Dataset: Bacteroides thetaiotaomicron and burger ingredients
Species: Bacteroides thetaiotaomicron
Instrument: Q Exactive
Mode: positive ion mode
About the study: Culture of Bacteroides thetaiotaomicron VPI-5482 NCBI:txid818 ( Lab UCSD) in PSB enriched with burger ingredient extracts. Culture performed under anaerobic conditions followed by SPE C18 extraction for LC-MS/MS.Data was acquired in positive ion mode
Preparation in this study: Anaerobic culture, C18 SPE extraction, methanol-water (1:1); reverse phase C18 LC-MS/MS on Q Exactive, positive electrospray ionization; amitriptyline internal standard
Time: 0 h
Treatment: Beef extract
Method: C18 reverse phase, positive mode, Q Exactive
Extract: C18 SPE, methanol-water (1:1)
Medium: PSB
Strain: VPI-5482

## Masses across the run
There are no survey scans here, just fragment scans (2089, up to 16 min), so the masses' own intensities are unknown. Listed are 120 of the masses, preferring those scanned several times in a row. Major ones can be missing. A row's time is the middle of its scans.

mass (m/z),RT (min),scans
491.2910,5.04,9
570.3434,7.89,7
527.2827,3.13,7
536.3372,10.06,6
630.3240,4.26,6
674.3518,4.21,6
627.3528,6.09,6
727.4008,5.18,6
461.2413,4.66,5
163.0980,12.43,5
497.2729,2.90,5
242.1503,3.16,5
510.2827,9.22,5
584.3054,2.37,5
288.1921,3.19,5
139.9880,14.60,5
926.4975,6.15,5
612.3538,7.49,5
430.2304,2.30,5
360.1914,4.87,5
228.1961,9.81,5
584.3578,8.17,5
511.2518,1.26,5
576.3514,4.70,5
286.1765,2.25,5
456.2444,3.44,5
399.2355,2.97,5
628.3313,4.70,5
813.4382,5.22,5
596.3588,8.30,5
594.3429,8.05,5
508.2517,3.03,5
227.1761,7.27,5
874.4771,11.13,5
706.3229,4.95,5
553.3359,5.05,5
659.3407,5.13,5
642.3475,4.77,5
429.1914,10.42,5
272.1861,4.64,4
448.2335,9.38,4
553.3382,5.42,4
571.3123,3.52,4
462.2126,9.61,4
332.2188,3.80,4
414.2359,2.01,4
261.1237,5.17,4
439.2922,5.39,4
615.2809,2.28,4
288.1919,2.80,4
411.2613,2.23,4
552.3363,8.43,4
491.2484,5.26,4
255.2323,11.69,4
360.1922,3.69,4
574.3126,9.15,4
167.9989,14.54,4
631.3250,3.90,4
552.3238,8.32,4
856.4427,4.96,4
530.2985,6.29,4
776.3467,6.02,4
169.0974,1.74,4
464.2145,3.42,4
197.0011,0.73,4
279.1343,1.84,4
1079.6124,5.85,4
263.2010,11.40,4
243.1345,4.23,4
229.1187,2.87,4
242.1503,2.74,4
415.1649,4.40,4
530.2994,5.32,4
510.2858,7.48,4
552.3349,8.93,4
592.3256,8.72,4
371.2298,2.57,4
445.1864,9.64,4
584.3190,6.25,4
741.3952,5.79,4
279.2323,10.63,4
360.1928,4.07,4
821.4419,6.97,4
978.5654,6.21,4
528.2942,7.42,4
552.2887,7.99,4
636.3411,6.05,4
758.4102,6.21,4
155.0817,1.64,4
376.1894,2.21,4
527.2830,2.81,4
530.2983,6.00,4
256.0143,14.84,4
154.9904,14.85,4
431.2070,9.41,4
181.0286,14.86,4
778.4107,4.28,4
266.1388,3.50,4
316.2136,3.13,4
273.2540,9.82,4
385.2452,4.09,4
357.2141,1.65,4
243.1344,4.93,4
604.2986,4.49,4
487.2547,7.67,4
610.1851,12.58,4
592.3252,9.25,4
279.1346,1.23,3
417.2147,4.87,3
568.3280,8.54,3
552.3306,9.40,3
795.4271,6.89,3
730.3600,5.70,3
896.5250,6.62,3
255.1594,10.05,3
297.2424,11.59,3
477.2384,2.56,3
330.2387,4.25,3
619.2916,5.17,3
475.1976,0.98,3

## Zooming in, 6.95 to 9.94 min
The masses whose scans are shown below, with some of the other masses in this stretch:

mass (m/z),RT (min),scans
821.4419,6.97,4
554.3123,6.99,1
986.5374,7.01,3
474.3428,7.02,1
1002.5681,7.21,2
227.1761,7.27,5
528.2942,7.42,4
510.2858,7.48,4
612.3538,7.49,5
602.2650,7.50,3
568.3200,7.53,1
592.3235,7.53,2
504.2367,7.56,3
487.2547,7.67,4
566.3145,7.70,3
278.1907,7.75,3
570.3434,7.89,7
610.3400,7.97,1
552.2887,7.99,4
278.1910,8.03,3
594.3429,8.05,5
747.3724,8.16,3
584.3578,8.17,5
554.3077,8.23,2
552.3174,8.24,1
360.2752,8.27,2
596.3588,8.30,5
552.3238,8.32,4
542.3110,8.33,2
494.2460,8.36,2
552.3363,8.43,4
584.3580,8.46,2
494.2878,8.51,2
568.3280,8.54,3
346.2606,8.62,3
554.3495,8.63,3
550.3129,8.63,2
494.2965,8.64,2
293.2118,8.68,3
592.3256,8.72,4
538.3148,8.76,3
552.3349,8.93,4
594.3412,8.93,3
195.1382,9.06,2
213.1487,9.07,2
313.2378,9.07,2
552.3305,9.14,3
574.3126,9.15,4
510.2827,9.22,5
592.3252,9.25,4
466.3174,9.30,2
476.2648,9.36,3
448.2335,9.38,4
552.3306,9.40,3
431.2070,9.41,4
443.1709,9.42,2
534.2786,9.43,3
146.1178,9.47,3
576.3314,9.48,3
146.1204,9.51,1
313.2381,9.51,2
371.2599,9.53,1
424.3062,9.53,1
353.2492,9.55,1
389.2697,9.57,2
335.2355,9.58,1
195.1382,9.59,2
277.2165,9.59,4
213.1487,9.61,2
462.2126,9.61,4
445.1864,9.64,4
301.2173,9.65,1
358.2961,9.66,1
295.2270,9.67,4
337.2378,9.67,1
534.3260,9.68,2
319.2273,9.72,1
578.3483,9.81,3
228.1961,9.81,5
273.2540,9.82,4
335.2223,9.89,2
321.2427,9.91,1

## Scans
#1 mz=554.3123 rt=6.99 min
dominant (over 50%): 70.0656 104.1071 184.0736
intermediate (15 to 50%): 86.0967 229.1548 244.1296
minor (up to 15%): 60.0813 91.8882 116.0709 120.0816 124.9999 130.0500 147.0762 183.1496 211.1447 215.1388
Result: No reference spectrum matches. No formula scored well. By mass alone: 147.0762 C5H11N2O3+, 116.0709 C5H10NO2+, 104.1071 C5H14NO+, 86.0967 C5H12N+, 70.0656 C4H8N+. Possible markers: 104.1071 (choline), 70.0656 (proline immonium).

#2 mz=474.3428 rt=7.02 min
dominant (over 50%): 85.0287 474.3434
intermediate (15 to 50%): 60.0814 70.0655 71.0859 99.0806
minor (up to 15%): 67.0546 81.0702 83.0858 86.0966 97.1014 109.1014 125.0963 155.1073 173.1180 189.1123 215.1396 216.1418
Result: A weak lead: CAR 18:1;O3, C25H47NO7, [M+H]+.

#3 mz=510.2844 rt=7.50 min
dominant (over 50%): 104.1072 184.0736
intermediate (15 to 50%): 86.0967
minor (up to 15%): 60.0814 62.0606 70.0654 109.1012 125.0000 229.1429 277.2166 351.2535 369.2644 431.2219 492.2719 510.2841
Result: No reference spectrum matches. Formula candidates: C23H45NO9P+, score 0.75. The first would be C23H44NO9P as [M+H]+. By mass alone: 109.1012 C8H13+, 104.1072 C5H14NO+, 86.0967 C5H12N+, 62.0606 C2H8NO+, 60.0814 C3H10N+. Possible markers: 104.1072 (choline).

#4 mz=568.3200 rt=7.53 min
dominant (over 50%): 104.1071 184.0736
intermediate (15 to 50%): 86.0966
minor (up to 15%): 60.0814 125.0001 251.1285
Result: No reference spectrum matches. Formula candidates: C33H47NO5P+, score 0.12. By mass alone: 104.1071 C5H14NO+, 86.0966 C5H12N+, 60.0814 C3H10N+. Possible markers: 104.1071 (choline).

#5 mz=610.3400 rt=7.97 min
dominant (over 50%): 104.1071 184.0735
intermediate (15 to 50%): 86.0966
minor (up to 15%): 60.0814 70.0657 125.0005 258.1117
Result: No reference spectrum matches. No formula scored well. By mass alone: 104.1071 C5H14NO+, 86.0966 C5H12N+, 60.0814 C3H10N+. Possible markers: 104.1071 (choline).

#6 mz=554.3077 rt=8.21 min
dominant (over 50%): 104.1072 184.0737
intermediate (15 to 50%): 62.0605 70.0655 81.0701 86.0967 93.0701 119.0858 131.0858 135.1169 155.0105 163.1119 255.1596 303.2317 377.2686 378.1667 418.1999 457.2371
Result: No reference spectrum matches. Formula candidates: C27H44N3O9+, score 0.15; C25H49NO10P+, score 0.08. By mass alone: 131.0858 C10H11+, 104.1072 C5H14NO+, 86.0967 C5H12N+, 70.0655 C4H8N+, 62.0605 C2H8NO+. Possible markers: 104.1072 (choline), 70.0655 (proline immonium).

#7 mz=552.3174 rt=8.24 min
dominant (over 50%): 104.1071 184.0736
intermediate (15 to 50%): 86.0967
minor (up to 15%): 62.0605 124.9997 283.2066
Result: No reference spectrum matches. Formula candidates: C29H46NO9+, score 0.80. By mass alone: 104.1071 C5H14NO+, 86.0967 C5H12N+. Possible markers: 104.1071 (choline).

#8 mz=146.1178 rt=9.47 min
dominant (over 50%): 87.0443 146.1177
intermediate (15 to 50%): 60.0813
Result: The ion is C7H16NO2+.
Candidates for C7H16NO2 [M]+, with the chance of each: Deoxycarnitine, C[N+](C)(C)CCCC(=O)O: 21% | Acetylcholine, CC(=O)OCC[N+](C)(C)C: 21% | none of these: 58%

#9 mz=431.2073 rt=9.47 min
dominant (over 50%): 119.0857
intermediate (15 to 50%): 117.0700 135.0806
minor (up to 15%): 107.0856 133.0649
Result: Best ion formula, uncertain: C24H31O7+.

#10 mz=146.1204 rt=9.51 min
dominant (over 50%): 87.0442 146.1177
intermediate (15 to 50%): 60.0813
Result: The ion is C7H16NO2+.

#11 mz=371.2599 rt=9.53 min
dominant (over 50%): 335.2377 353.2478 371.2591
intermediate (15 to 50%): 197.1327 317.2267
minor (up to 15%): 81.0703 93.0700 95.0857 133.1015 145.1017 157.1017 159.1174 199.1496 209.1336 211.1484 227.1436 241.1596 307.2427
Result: The ion is C24H35O3+. Likely class: Steroids and steroid derivatives.

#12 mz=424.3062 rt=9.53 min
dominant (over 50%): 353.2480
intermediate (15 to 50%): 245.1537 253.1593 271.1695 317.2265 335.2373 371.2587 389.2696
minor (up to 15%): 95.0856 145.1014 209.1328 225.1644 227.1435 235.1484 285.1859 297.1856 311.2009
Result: [M+NH4]+ of C24H38O5; best candidate, uncertain: 7-Ketodeoxycholic acid, CC(CCC(=O)O)C1CCC2C3C(=O)CC4CC(O)CCC4(C)C3CC(O)C12C. Likely class: Steroids and steroid derivatives.
Candidates for C24H38O5 [M+NH4]+, with the chance of each: 7-Ketodeoxycholic acid, CC(CCC(=O)O)C1CCC2C3C(=O)CC4CC(O)CCC4(C)C3CC(O)C12C: 66% | none of these: 34%

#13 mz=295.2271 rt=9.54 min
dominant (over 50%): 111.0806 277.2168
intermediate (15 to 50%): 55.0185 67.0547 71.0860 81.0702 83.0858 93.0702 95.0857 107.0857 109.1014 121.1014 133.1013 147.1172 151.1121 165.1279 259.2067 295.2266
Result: The ion is C18H31O3+.

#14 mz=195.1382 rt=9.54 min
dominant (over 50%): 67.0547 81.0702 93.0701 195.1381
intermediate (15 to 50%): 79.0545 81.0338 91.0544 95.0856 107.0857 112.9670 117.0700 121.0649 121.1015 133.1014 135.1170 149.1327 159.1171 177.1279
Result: The ion is C12H19O2+.

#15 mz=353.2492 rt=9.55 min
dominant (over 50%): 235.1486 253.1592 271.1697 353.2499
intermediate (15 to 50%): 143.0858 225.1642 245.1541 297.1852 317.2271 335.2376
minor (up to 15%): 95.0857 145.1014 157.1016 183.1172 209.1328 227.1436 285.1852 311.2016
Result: The ion is C24H33O2+. Likely class: Steroids and steroid derivatives.

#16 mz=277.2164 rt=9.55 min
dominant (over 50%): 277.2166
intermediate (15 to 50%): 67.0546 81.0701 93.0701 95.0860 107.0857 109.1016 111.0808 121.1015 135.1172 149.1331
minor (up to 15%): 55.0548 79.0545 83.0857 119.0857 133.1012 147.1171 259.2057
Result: FA 18:4, C18H28O2, [M+H]+ (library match). The chain is known only by its carbons and double bonds. (fatty acid)

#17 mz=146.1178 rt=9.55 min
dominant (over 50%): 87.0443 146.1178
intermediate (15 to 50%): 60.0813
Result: The ion is C7H16NO2+.
Candidates for C7H16NO2 [M]+, with the chance of each: Deoxycarnitine, C[N+](C)(C)CCCC(=O)O: 21% | Acetylcholine, CC(=O)OCC[N+](C)(C)C: 21% | none of these: 58%

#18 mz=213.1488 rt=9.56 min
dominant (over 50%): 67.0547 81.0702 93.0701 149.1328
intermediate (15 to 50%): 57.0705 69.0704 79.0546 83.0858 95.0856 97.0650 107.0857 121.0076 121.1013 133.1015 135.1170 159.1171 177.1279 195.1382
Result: The ion is C12H21O3+.

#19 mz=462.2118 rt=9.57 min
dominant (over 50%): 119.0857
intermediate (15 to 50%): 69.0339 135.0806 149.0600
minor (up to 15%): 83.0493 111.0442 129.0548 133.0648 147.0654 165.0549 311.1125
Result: C24H32NO8+; most likely C24H28O8 as [M+NH4]+. No structure assigned.

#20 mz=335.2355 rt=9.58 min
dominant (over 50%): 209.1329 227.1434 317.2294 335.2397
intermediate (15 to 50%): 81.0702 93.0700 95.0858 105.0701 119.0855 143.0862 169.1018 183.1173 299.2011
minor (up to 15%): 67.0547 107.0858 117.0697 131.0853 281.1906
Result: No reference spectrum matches. No formula scored well. By mass alone: 169.1018 C13H13+, 119.0855 C9H11+, 95.0858 C7H11+, 93.0700 C7H9+, 81.0702 C6H9+.

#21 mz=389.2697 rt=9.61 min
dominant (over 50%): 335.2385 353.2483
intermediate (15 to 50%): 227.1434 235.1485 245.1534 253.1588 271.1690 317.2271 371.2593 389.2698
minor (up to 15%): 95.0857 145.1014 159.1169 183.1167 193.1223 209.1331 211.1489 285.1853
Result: Elutes with scan 12, and together they fit one molecule, C24H38O5, as [M+NH4]+ there and [M+H-H2O]+ here. The ion is then C24H37O4+.

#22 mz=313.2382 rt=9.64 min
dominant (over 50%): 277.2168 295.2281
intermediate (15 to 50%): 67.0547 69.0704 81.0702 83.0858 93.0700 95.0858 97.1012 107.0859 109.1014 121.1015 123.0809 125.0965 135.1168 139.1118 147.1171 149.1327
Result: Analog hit: FA 18:2;O3 | [M+H-H2O]+ | delta +2.0157 | +H2. That gives C18H33O4+. Probably two more hydrogens (a reduced form); the site is not known. Treat the relationship as a lead only.

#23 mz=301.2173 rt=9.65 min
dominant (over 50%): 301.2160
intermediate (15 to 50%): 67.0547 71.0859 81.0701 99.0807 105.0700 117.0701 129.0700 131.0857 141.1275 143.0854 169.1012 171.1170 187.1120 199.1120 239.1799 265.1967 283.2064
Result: The ion is C20H29O2+.

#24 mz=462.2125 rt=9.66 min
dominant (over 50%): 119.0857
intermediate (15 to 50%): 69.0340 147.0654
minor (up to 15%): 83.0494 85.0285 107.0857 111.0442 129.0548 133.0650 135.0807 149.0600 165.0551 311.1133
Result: C24H32NO8+; most likely C24H28O8 as [M+NH4]+. No structure assigned.

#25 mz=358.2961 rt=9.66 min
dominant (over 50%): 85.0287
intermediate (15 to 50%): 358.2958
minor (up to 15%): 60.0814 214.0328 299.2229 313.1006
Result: acylcarnitine; CAR 13:0; C20H39NO4; [M+H]+. Branching and the place of the chain on the backbone are not determined.

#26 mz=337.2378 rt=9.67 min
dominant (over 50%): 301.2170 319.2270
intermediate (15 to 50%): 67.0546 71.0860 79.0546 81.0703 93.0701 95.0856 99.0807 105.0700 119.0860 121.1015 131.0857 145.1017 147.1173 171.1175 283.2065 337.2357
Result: The ion is C20H33O4+.

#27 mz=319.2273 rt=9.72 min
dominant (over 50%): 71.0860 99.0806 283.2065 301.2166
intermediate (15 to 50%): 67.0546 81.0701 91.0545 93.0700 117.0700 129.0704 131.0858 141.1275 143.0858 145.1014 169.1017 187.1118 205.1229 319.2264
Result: The ion is C20H31O3+.

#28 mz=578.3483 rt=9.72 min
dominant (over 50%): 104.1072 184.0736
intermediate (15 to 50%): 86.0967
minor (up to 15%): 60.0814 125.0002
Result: Likely the lipid PC 20:2;O (C28H52NO9P, [M+H]+).

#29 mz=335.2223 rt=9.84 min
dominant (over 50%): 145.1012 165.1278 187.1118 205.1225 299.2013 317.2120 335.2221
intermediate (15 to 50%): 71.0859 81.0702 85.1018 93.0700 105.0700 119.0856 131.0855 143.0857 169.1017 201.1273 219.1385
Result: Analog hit: FA 20:4;O | [M+H-H2O]+ | delta +31.9898 | +O2. That gives C20H31O4+. The link is tentative.

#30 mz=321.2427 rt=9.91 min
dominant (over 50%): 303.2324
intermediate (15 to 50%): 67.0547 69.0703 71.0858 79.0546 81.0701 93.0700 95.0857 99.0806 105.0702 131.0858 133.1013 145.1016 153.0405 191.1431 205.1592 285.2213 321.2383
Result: The ion is C20H33O3+.

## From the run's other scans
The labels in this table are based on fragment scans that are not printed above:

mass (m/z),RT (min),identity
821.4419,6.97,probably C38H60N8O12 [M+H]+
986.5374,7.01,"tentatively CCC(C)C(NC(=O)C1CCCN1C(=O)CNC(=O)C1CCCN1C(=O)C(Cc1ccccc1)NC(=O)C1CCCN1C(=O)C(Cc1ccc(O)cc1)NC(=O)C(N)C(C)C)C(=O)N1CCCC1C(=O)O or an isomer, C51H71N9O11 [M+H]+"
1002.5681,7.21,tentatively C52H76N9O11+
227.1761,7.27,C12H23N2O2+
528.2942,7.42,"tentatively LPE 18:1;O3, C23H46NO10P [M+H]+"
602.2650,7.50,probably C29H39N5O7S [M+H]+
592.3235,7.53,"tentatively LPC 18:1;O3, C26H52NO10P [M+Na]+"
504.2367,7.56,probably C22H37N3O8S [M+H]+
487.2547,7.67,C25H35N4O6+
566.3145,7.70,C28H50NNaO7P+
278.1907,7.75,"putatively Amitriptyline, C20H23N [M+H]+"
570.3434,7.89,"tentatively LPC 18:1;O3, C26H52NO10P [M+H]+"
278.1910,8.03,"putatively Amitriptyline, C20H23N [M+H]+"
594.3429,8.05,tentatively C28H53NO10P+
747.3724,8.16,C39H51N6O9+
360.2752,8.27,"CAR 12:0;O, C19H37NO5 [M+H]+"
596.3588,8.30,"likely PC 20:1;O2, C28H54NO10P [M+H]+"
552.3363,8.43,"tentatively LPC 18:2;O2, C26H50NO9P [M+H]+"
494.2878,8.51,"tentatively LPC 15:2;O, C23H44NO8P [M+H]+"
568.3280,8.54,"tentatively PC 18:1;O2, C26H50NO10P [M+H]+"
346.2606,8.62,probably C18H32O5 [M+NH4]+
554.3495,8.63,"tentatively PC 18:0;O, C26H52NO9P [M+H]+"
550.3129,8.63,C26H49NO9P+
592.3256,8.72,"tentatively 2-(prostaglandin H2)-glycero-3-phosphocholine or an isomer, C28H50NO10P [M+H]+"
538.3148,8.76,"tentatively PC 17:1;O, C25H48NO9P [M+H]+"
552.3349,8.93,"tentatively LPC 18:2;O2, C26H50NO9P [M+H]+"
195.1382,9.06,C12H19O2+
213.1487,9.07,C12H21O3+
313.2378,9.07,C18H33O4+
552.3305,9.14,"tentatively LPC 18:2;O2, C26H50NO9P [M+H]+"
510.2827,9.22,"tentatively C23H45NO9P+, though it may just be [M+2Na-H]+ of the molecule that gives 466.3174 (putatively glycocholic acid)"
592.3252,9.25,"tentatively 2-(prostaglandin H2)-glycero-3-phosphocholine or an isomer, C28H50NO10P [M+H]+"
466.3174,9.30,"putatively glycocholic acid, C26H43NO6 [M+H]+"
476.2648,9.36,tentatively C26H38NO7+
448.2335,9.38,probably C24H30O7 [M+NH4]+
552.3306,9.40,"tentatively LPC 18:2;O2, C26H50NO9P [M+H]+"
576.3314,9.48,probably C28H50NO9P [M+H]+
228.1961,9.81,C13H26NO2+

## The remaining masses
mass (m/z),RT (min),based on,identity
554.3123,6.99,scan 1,unknown
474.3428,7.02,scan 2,"tentatively CAR 18:1;O3, C25H47NO7 [M+H]+"
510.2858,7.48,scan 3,unknown
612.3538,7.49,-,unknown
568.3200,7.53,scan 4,unknown
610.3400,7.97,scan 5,unknown
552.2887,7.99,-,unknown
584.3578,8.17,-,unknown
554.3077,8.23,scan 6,unknown
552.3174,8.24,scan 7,unknown
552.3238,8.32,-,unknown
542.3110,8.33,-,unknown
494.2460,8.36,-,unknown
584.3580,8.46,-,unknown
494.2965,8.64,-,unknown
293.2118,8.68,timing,probably [M+H-2H2O]+ of the molecule that gives 346.2606 (C18H32O5)
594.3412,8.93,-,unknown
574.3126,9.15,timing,probably [M+Na]+ of the molecule that gives 552.3305 (tentatively LPC 18:2;O2)
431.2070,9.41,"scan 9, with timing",probably [M+H]+ of the molecule that gives 448.2335 (C24H30O7)
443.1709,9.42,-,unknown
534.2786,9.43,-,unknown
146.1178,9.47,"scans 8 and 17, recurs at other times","C7H16NO2+ (perhaps background, or a peak's tail)"
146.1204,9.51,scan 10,C7H16NO2+
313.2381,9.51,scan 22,C18H33O4+
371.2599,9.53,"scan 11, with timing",probably [M+H-2H2O]+ of the molecule that gives 424.3062 (tentatively 7-Ketodeoxycholic acid)
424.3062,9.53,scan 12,"tentatively 7-Ketodeoxycholic acid, C24H38O5 [M+NH4]+"
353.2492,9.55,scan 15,C24H33O2+
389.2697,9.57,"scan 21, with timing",probably [M+H-H2O]+ of the molecule that gives 424.3062 (tentatively 7-Ketodeoxycholic acid)
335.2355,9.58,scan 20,unknown
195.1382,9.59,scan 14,C12H19O2+
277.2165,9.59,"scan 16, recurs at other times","putatively FA 18:4, C18H28O2 [M+H]+ (perhaps background, or a peak's tail)"
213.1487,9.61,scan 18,C12H21O3+
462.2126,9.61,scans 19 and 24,probably C24H28O8 [M+NH4]+
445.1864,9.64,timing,probably [M+H]+ of the molecule that gives 462.2126 (C24H28O8)
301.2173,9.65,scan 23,C20H29O2+
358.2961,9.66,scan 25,"CAR 13:0, C20H39NO4 [M+H]+"
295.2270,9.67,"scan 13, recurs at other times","C18H31O3+ (perhaps background, or a peak's tail)"
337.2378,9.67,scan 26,C20H33O4+
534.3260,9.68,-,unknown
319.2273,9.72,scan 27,C20H31O3+
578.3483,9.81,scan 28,"likely PC 20:2;O, C28H52NO9P [M+H]+"
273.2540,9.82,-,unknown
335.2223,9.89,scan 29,C20H31O4+
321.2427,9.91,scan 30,C20H33O3+

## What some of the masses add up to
- At 8.62 min, 2 masses probably come from one molecule, C18H32O5: 346.2606 [M+NH4]+ and 293.2118 [M+H-2H2O]+.
- At 9.14 min, 2 masses probably come from one molecule, tentatively LPC 18:2;O2 (C26H50NO9P): 552.3305 [M+H]+ and 574.3126 [M+Na]+.
- At 9.38 min, 2 masses probably come from one molecule, C24H30O7: 448.2335 [M+NH4]+ and 431.2070 [M+H]+.
- At 9.53 min, 3 masses probably come from one molecule, tentatively 7-Ketodeoxycholic acid (C24H38O5): 424.3062 [M+NH4]+, 389.2697 [M+H-H2O]+ and 371.2599 [M+H-2H2O]+.
- At 9.61 min, 2 masses probably come from one molecule, C24H28O8: 462.2126 [M+NH4]+ and 445.1864 [M+H]+.